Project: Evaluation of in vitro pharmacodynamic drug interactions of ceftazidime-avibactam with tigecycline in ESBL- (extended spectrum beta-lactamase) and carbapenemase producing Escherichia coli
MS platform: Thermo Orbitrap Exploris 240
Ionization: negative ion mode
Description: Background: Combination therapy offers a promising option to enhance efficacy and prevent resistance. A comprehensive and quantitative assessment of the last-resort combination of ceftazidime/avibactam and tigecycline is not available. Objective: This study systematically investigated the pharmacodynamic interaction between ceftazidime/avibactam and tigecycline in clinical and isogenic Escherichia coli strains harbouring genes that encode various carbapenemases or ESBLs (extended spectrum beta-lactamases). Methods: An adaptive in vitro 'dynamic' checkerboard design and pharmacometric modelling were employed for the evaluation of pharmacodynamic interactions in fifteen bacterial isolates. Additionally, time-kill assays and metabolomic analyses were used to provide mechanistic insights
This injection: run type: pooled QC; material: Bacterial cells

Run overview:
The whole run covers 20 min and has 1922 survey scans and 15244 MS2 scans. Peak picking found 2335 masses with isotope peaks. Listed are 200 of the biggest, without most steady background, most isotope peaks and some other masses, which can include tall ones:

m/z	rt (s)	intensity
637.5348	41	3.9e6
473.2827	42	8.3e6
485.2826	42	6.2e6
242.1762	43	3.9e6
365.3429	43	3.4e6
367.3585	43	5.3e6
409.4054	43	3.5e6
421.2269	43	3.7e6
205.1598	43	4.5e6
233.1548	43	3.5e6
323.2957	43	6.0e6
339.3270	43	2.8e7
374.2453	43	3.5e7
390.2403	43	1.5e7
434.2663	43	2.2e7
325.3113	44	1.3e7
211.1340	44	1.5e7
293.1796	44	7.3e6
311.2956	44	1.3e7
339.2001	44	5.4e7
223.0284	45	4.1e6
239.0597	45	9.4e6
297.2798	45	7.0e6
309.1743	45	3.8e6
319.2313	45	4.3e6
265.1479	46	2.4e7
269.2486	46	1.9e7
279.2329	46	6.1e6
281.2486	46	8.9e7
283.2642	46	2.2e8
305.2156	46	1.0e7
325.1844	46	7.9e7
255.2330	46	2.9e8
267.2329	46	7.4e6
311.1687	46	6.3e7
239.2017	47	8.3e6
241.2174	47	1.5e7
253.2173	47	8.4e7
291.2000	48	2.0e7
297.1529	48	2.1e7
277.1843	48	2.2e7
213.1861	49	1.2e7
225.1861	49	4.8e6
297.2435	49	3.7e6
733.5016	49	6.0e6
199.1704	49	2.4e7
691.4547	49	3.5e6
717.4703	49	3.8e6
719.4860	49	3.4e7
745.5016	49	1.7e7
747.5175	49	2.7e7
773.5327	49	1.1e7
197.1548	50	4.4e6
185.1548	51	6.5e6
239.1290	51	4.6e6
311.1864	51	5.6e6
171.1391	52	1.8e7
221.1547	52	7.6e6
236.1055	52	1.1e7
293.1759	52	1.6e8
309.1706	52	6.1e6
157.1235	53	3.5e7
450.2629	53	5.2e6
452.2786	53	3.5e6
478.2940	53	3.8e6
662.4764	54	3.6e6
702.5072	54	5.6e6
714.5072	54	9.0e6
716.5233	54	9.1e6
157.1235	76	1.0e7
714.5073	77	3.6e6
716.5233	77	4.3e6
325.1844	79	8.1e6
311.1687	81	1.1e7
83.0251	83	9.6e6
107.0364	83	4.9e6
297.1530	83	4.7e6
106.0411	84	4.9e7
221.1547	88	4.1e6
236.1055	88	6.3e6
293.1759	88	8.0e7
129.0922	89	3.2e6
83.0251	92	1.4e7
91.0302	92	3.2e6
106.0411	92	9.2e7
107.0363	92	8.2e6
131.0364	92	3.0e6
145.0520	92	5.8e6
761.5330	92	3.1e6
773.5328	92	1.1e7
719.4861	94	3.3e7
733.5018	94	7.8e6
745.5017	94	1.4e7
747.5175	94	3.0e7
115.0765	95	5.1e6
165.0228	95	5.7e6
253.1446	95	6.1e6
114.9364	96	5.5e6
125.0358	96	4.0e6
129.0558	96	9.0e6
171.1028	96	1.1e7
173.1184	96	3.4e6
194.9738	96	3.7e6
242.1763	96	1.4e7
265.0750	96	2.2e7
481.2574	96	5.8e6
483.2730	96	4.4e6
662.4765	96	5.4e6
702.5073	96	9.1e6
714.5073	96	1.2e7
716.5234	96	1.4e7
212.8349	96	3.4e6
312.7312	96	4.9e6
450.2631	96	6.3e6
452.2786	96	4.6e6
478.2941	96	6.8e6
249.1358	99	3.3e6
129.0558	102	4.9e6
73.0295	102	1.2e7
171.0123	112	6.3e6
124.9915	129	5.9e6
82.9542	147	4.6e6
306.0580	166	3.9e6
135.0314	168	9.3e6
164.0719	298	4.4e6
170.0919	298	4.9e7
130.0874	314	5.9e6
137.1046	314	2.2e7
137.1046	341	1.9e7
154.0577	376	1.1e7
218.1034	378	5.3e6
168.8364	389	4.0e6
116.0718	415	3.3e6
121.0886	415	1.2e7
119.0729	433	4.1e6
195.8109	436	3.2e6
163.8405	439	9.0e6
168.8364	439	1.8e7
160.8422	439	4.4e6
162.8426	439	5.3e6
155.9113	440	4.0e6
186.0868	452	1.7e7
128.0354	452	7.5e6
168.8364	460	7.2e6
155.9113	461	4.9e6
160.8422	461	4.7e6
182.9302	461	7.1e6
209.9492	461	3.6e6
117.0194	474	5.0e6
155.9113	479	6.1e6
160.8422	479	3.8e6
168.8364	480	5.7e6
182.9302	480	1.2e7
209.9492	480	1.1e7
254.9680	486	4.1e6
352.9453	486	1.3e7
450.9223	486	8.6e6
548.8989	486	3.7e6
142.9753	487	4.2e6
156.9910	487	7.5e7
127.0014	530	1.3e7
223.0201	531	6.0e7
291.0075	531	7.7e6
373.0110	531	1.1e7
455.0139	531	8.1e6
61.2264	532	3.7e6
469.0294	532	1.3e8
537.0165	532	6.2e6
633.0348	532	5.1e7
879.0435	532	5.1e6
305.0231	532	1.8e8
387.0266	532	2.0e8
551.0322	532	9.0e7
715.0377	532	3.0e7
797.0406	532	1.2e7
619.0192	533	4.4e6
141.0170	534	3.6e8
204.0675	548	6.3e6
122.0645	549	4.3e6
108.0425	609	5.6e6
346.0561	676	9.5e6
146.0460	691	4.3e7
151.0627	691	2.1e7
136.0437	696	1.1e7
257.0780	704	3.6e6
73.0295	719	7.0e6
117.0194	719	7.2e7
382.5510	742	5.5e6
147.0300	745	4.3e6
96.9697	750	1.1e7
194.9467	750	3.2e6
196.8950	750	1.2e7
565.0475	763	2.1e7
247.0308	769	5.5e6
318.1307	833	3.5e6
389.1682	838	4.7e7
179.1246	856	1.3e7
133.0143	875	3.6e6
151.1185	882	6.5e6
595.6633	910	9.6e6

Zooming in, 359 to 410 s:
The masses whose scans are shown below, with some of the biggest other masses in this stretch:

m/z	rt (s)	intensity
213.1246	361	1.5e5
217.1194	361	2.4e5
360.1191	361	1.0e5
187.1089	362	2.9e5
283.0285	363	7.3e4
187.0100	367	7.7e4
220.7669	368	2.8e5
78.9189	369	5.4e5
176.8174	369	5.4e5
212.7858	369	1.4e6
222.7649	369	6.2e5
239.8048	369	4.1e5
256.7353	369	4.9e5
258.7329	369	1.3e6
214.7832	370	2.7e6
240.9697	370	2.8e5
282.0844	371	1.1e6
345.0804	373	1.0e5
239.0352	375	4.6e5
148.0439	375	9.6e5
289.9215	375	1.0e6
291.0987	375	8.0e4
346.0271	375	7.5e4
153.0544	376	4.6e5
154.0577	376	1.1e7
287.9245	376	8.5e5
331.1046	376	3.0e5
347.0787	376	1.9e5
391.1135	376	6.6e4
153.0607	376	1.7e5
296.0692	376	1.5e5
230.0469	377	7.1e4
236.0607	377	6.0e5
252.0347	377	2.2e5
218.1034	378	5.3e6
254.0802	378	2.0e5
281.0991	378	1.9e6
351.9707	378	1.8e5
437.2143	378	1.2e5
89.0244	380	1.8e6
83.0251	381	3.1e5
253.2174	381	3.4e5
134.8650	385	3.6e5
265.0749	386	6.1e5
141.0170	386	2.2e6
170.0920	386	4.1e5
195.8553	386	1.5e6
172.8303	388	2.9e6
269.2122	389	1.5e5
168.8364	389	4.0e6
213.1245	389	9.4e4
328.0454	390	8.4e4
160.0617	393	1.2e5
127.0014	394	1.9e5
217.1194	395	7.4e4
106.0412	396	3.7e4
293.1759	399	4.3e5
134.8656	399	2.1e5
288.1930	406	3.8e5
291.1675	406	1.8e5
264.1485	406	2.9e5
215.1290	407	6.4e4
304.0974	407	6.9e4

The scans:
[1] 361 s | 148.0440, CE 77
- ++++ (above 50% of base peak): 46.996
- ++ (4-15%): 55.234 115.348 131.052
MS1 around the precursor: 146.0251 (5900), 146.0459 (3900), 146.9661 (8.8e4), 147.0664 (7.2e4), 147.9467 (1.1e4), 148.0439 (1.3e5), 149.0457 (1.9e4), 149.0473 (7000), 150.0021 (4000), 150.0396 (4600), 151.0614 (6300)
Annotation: Tentatively Methionine, CSCCC(N)C(=O)O (C5H11NO2S, [M-H]-). This scan alone may not settle the call. Confidence 0.67.
Structure candidates for C5H11NO2S [M-H]-, most likely first: Methionine, CSCCC(N)C(=O)O, p=0.67 | something else, p=0.33
Assigned peaks: 46.996 = CH3S-

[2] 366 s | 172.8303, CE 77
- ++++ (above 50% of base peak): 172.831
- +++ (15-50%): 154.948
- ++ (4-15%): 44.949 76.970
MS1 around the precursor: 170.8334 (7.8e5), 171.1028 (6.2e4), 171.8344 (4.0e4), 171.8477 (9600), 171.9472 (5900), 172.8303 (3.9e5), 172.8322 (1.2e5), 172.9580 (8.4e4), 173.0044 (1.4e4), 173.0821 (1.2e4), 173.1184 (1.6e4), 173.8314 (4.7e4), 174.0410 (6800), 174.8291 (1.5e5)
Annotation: Likely inorganic or metal-containing ion. This scan alone may not settle the call. Confidence 0.78.

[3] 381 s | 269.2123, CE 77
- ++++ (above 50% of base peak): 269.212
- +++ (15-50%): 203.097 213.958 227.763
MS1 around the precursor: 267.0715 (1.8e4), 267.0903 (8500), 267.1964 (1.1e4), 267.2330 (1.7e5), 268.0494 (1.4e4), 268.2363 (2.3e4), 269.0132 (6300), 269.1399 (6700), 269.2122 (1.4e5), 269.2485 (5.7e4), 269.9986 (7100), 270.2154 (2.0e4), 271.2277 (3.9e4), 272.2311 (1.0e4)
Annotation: Tentative composition C16H29O3-.

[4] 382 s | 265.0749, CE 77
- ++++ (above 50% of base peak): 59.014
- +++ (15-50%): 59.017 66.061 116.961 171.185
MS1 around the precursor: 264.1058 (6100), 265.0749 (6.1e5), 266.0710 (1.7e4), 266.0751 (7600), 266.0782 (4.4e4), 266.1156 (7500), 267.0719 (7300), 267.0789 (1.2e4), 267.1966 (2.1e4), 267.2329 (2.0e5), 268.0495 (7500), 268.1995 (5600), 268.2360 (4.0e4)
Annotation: Tentative composition C10H17O6S-. This scan alone may not settle the call. Confidence 0.87.
Assigned peaks: 59.014 = C2H3O2-

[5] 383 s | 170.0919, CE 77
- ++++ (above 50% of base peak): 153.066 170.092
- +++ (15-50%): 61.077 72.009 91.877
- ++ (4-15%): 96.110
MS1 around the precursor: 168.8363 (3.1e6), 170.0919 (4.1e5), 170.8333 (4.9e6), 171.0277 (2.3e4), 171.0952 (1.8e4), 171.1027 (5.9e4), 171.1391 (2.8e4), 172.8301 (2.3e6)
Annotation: Mass differences fit NH3 to 153.066. No formula scored well. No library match.

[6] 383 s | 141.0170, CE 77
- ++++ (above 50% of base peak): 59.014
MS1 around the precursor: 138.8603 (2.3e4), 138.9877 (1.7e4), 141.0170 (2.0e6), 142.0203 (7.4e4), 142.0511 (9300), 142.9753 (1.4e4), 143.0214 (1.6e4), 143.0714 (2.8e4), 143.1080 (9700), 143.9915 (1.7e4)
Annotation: Tentative composition C4H6NaO4-. Another ion of the same compound would help confirm this. Confidence 0.89.
Assigned peaks: 59.014 = C2H3O2-

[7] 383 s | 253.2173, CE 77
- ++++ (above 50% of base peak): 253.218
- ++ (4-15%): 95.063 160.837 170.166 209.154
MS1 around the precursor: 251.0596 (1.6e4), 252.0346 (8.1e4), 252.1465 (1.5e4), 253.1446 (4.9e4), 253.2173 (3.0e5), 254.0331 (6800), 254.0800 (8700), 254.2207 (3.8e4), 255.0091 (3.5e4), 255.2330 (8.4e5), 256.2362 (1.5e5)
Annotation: Ion C16H29O2-, likely [M-H]- of C16H30O2; structure open.

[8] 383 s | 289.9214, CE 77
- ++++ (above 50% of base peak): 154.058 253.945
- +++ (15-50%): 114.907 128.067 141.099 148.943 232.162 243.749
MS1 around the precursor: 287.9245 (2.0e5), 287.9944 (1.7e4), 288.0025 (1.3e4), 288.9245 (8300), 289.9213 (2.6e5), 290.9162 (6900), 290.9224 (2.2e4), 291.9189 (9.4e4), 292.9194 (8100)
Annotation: Likely inorganic or metal-containing ion. This scan alone may not settle the call. Confidence 0.78.

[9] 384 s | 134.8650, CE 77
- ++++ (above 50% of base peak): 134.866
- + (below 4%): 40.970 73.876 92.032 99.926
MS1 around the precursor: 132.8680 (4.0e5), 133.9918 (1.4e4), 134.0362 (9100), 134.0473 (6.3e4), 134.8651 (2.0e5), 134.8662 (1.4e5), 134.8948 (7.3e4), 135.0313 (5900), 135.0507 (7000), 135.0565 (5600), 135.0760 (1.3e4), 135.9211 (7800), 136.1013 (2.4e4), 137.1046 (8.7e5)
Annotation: Likely inorganic or metal-containing ion. Confidence 0.65. The spectrum may be mixed.

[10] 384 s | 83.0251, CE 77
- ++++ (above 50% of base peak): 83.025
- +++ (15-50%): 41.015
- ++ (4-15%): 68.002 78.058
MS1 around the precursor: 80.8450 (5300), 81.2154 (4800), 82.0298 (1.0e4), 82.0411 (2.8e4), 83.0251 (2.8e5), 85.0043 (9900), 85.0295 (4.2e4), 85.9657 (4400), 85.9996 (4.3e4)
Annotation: Ion C3H3N2O-, likely [M-H]- of C3H4N2O; structure open. Confidence 0.79.
Structure candidates for C3H4N2O [M-H]-, most likely first: 1,3-Dihydroimidazol-2-one, O=c1[nH]cc[nH]1, p=0.28 | Cyanoacetamide, N#CCC(N)=O, p=0.05 | something else, p=0.67
Assigned peaks: 68.002 = C2N2O-• | 83.025 = precursor

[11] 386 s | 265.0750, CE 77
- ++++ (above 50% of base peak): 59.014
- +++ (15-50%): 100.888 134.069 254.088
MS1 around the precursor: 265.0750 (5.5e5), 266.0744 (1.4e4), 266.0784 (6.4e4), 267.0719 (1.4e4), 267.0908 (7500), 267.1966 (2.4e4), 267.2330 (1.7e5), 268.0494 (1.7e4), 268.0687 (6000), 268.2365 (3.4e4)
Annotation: Ion C10H17O6S-, likely [M-H]- of C10H18O6S; structure open. This scan alone may not settle the call. Confidence 0.73.
Assigned peaks: 59.014 = C2H3O2-

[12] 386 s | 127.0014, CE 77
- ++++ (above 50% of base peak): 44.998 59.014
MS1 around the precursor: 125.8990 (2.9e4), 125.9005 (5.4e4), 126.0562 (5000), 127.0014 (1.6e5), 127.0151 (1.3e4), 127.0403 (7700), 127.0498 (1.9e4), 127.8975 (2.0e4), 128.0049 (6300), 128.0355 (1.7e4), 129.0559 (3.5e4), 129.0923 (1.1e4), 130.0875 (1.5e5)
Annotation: Probably not a sample metabolite as such: salt cluster ion, C3H4O4Na-. Confidence 0.97.

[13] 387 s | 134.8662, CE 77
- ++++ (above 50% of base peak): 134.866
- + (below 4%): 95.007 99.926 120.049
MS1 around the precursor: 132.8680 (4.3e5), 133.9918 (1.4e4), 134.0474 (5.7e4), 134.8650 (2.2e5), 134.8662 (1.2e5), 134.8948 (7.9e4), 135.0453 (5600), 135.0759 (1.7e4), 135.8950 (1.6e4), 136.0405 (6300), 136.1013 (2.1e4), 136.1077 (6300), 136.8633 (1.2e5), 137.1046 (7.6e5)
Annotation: Likely inorganic or metal-containing ion. This scan alone may not settle the call. Confidence 0.78. The spectrum may be mixed.

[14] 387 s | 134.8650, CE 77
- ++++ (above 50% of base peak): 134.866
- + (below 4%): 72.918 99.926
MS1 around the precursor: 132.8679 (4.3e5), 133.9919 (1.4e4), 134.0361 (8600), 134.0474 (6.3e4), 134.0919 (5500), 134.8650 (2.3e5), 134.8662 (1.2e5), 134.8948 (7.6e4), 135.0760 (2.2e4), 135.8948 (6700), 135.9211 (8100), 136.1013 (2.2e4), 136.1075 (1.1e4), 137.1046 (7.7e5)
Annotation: Likely inorganic or metal-containing ion. This scan alone may not settle the call. Confidence 0.78.

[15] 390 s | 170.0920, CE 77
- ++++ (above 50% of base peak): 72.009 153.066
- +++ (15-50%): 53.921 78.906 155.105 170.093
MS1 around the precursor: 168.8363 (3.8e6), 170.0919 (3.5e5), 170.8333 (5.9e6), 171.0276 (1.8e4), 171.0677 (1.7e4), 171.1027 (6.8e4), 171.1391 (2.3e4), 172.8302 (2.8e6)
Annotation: Mass differences fit NH3 to 153.066. No formula scored well. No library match.

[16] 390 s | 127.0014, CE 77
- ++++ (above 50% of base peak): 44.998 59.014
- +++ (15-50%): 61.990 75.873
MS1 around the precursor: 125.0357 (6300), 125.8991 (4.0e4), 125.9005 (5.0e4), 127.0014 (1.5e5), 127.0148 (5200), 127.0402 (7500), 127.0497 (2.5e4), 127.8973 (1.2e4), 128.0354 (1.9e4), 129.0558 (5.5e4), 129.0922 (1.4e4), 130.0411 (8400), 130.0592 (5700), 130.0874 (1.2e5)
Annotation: Probably not a sample metabolite as such: salt cluster ion, C3H4O4Na-. Confidence 0.95.

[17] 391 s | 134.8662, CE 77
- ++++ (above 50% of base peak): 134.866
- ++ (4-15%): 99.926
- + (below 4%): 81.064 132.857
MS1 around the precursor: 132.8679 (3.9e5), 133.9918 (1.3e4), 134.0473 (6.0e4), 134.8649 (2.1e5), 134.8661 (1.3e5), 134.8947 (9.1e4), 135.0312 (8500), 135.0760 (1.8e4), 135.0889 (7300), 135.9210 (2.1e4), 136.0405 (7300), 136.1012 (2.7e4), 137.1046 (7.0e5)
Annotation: Likely inorganic or metal-containing ion. This scan alone may not settle the call. Confidence 0.77. The spectrum may be mixed.

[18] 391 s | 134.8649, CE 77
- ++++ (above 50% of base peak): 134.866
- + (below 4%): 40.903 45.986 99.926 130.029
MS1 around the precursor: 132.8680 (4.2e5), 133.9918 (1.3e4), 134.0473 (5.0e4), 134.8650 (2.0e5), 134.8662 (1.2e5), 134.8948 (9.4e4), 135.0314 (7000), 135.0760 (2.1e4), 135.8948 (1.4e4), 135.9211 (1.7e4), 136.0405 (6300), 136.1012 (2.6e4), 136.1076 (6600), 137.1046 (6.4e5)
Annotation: Likely inorganic or metal-containing ion. Confidence 0.65. The spectrum may be mixed.

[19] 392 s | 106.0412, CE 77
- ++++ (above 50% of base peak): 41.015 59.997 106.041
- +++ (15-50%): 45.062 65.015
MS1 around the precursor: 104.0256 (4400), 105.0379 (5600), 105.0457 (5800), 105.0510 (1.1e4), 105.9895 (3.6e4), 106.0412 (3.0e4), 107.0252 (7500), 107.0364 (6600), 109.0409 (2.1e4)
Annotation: Ion C5H4N3-, likely [M-H]- of C5H5N3; structure open. Confidence 0.93. The spectrum may be mixed.
Assigned peaks: 65.015 = C3HN2- | 106.041 = precursor

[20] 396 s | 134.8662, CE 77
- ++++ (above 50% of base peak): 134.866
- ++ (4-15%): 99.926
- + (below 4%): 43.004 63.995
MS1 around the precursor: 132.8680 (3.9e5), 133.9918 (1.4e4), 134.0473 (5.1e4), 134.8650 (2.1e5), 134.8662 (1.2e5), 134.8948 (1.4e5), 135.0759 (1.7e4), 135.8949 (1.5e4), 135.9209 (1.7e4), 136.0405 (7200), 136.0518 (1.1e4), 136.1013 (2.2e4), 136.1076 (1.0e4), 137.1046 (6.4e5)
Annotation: Likely inorganic or metal-containing ion. This scan alone may not settle the call. Confidence 0.74. The spectrum may be mixed.

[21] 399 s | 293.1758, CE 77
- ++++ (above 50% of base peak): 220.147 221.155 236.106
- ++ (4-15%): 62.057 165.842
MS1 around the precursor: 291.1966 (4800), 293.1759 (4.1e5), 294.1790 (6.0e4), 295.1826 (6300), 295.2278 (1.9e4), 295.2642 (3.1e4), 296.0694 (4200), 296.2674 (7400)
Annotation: The ion is best explained as C17H25O4-.
Assigned peaks: 220.147 = C14H20O2-• | 221.155 = C14H21O2- | 236.106 = C13H16O4-•

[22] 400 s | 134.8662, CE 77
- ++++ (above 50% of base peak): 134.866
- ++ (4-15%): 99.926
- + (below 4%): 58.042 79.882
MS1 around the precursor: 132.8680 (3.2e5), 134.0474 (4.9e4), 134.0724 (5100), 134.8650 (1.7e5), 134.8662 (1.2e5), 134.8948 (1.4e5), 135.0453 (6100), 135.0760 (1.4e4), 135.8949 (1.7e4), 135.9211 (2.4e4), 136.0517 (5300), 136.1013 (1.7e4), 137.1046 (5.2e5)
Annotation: Likely inorganic or metal-containing ion. This scan alone may not settle the call. Confidence 0.73. The spectrum may be mixed.

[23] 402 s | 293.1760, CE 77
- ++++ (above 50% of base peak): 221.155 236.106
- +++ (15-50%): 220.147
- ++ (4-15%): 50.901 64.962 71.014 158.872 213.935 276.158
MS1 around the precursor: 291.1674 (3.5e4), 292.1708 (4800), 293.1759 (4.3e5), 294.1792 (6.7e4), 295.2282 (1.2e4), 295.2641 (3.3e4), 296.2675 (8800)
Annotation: Ion formula C17H25O4-; adduct and structure open. Confidence 1.00.
Assigned peaks: 71.014 = C3H3O2- | 220.147 = C14H20O2-• | 221.155 = C14H21O2- | 236.106 = C13H16O4-•

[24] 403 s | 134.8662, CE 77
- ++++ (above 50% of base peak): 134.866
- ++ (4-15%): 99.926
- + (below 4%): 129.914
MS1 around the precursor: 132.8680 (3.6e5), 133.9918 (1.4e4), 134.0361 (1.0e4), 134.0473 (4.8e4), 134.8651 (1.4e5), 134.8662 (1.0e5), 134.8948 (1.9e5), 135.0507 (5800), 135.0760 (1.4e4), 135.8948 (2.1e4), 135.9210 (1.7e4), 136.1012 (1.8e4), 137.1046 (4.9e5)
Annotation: Likely inorganic or metal-containing ion. This scan alone may not settle the call. Confidence 0.78. The spectrum may be mixed.

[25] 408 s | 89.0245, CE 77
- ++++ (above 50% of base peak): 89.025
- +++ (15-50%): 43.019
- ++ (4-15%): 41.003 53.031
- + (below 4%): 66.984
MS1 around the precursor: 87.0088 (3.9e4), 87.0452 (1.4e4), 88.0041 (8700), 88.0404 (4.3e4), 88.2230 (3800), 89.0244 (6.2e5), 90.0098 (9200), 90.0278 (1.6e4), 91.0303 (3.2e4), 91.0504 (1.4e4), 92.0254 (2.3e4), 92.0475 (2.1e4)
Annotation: Ion formula C3H5O3-; adduct and structure open. Confidence 1.00. Class: Hydroxy acids and derivatives.
Assigned peaks: 41.003 = C2HO- | 43.019 = C2H3O- | 89.025 = precursor

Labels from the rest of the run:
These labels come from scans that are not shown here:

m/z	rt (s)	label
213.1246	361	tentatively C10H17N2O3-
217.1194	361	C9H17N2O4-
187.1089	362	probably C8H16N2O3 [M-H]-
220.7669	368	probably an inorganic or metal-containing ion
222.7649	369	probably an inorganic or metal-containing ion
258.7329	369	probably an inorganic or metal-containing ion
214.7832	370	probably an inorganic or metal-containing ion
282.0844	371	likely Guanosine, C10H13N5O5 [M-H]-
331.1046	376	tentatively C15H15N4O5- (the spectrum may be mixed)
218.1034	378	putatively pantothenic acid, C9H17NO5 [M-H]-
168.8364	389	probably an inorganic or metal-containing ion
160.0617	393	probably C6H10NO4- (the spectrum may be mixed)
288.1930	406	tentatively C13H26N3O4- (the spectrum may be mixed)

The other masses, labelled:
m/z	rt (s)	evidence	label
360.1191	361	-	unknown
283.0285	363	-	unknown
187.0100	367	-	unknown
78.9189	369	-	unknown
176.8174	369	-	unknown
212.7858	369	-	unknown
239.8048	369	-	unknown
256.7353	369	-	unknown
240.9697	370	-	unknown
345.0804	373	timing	probably [M+NO3]- of the molecule that gives 282.0844 (likely Guanosine)
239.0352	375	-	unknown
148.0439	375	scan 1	tentatively Methionine, C5H11NO2S [M-H]-
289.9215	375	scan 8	probably an inorganic or metal-containing ion
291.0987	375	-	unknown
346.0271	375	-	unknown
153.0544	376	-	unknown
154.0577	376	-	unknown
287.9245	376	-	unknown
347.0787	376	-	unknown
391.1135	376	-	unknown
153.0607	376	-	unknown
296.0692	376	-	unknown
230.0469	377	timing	probably [M-H+CH3COONa]- of the molecule that gives 148.0439 (tentatively Methionine)
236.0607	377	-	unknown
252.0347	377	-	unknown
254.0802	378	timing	probably [M+Cl]- of the molecule that gives 218.1034 (putatively pantothenic acid)
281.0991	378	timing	probably [M+NO3]- of the molecule that gives 218.1034 (putatively pantothenic acid)
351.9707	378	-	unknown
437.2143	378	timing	probably [2M-H]- of the molecule that gives 218.1034 (putatively pantothenic acid)
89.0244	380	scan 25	C3H5O3-
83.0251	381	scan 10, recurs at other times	probably C3H4N2O [M-H]- (perhaps background, or a peak's tail)
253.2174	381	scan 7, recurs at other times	probably C16H30O2 [M-H]- (perhaps background, or a peak's tail)
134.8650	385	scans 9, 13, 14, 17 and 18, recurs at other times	probably an inorganic or metal-containing ion (perhaps background, or a peak's tail)
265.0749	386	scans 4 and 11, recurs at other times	probably C10H18O6S [M-H]- (perhaps background, or a peak's tail)
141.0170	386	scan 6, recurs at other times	tentatively C4H6NaO4- (perhaps background, or a peak's tail)
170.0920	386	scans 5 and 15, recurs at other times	unknown (perhaps background, or a peak's tail)
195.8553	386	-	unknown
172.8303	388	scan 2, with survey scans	probably an isotope peak of 170.8333
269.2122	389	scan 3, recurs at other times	tentatively C16H29O3- (perhaps background, or a peak's tail)
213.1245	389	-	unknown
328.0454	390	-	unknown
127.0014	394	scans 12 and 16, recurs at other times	probably a salt cluster ion (perhaps background, or a peak's tail)
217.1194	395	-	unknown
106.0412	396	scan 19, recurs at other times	probably C5H5N3 [M-H]- (the spectrum may be mixed) (perhaps background, or a peak's tail)
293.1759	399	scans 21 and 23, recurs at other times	C17H25O4- (perhaps background, or a peak's tail)
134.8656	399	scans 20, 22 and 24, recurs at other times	probably an inorganic or metal-containing ion (perhaps background, or a peak's tail)
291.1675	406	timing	probably [M+NO3]- of the molecule that gives 288.1930 (tentatively C11H23N3O2)
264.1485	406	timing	probably [M+Cl]- of the molecule that gives 288.1930 (tentatively C11H23N3O2)
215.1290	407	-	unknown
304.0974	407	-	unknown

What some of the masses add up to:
- At 371 s, 2 masses probably come from one molecule, likely Guanosine (C10H13N5O5): 282.0844 [M-H]- and 345.0804 [M+NO3]-.
- At 375 s, 2 masses probably come from one molecule, tentatively Methionine (C5H11NO2S): 148.0439 [M-H]- and 230.0469 [M-H+CH3COONa]-.
- At 378 s, 4 masses probably come from one molecule, putatively pantothenic acid (C9H17NO5): 218.1034 [M-H]-, 254.0802 [M+Cl]-, 281.0991 [M+NO3]- and 437.2143 [2M-H]-.
- At 406 s, 3 masses probably come from one molecule, C11H23N3O2: 288.1930 [M+CH3COO]-, 264.1485 [M+Cl]- and 291.1675 [M+NO3]-.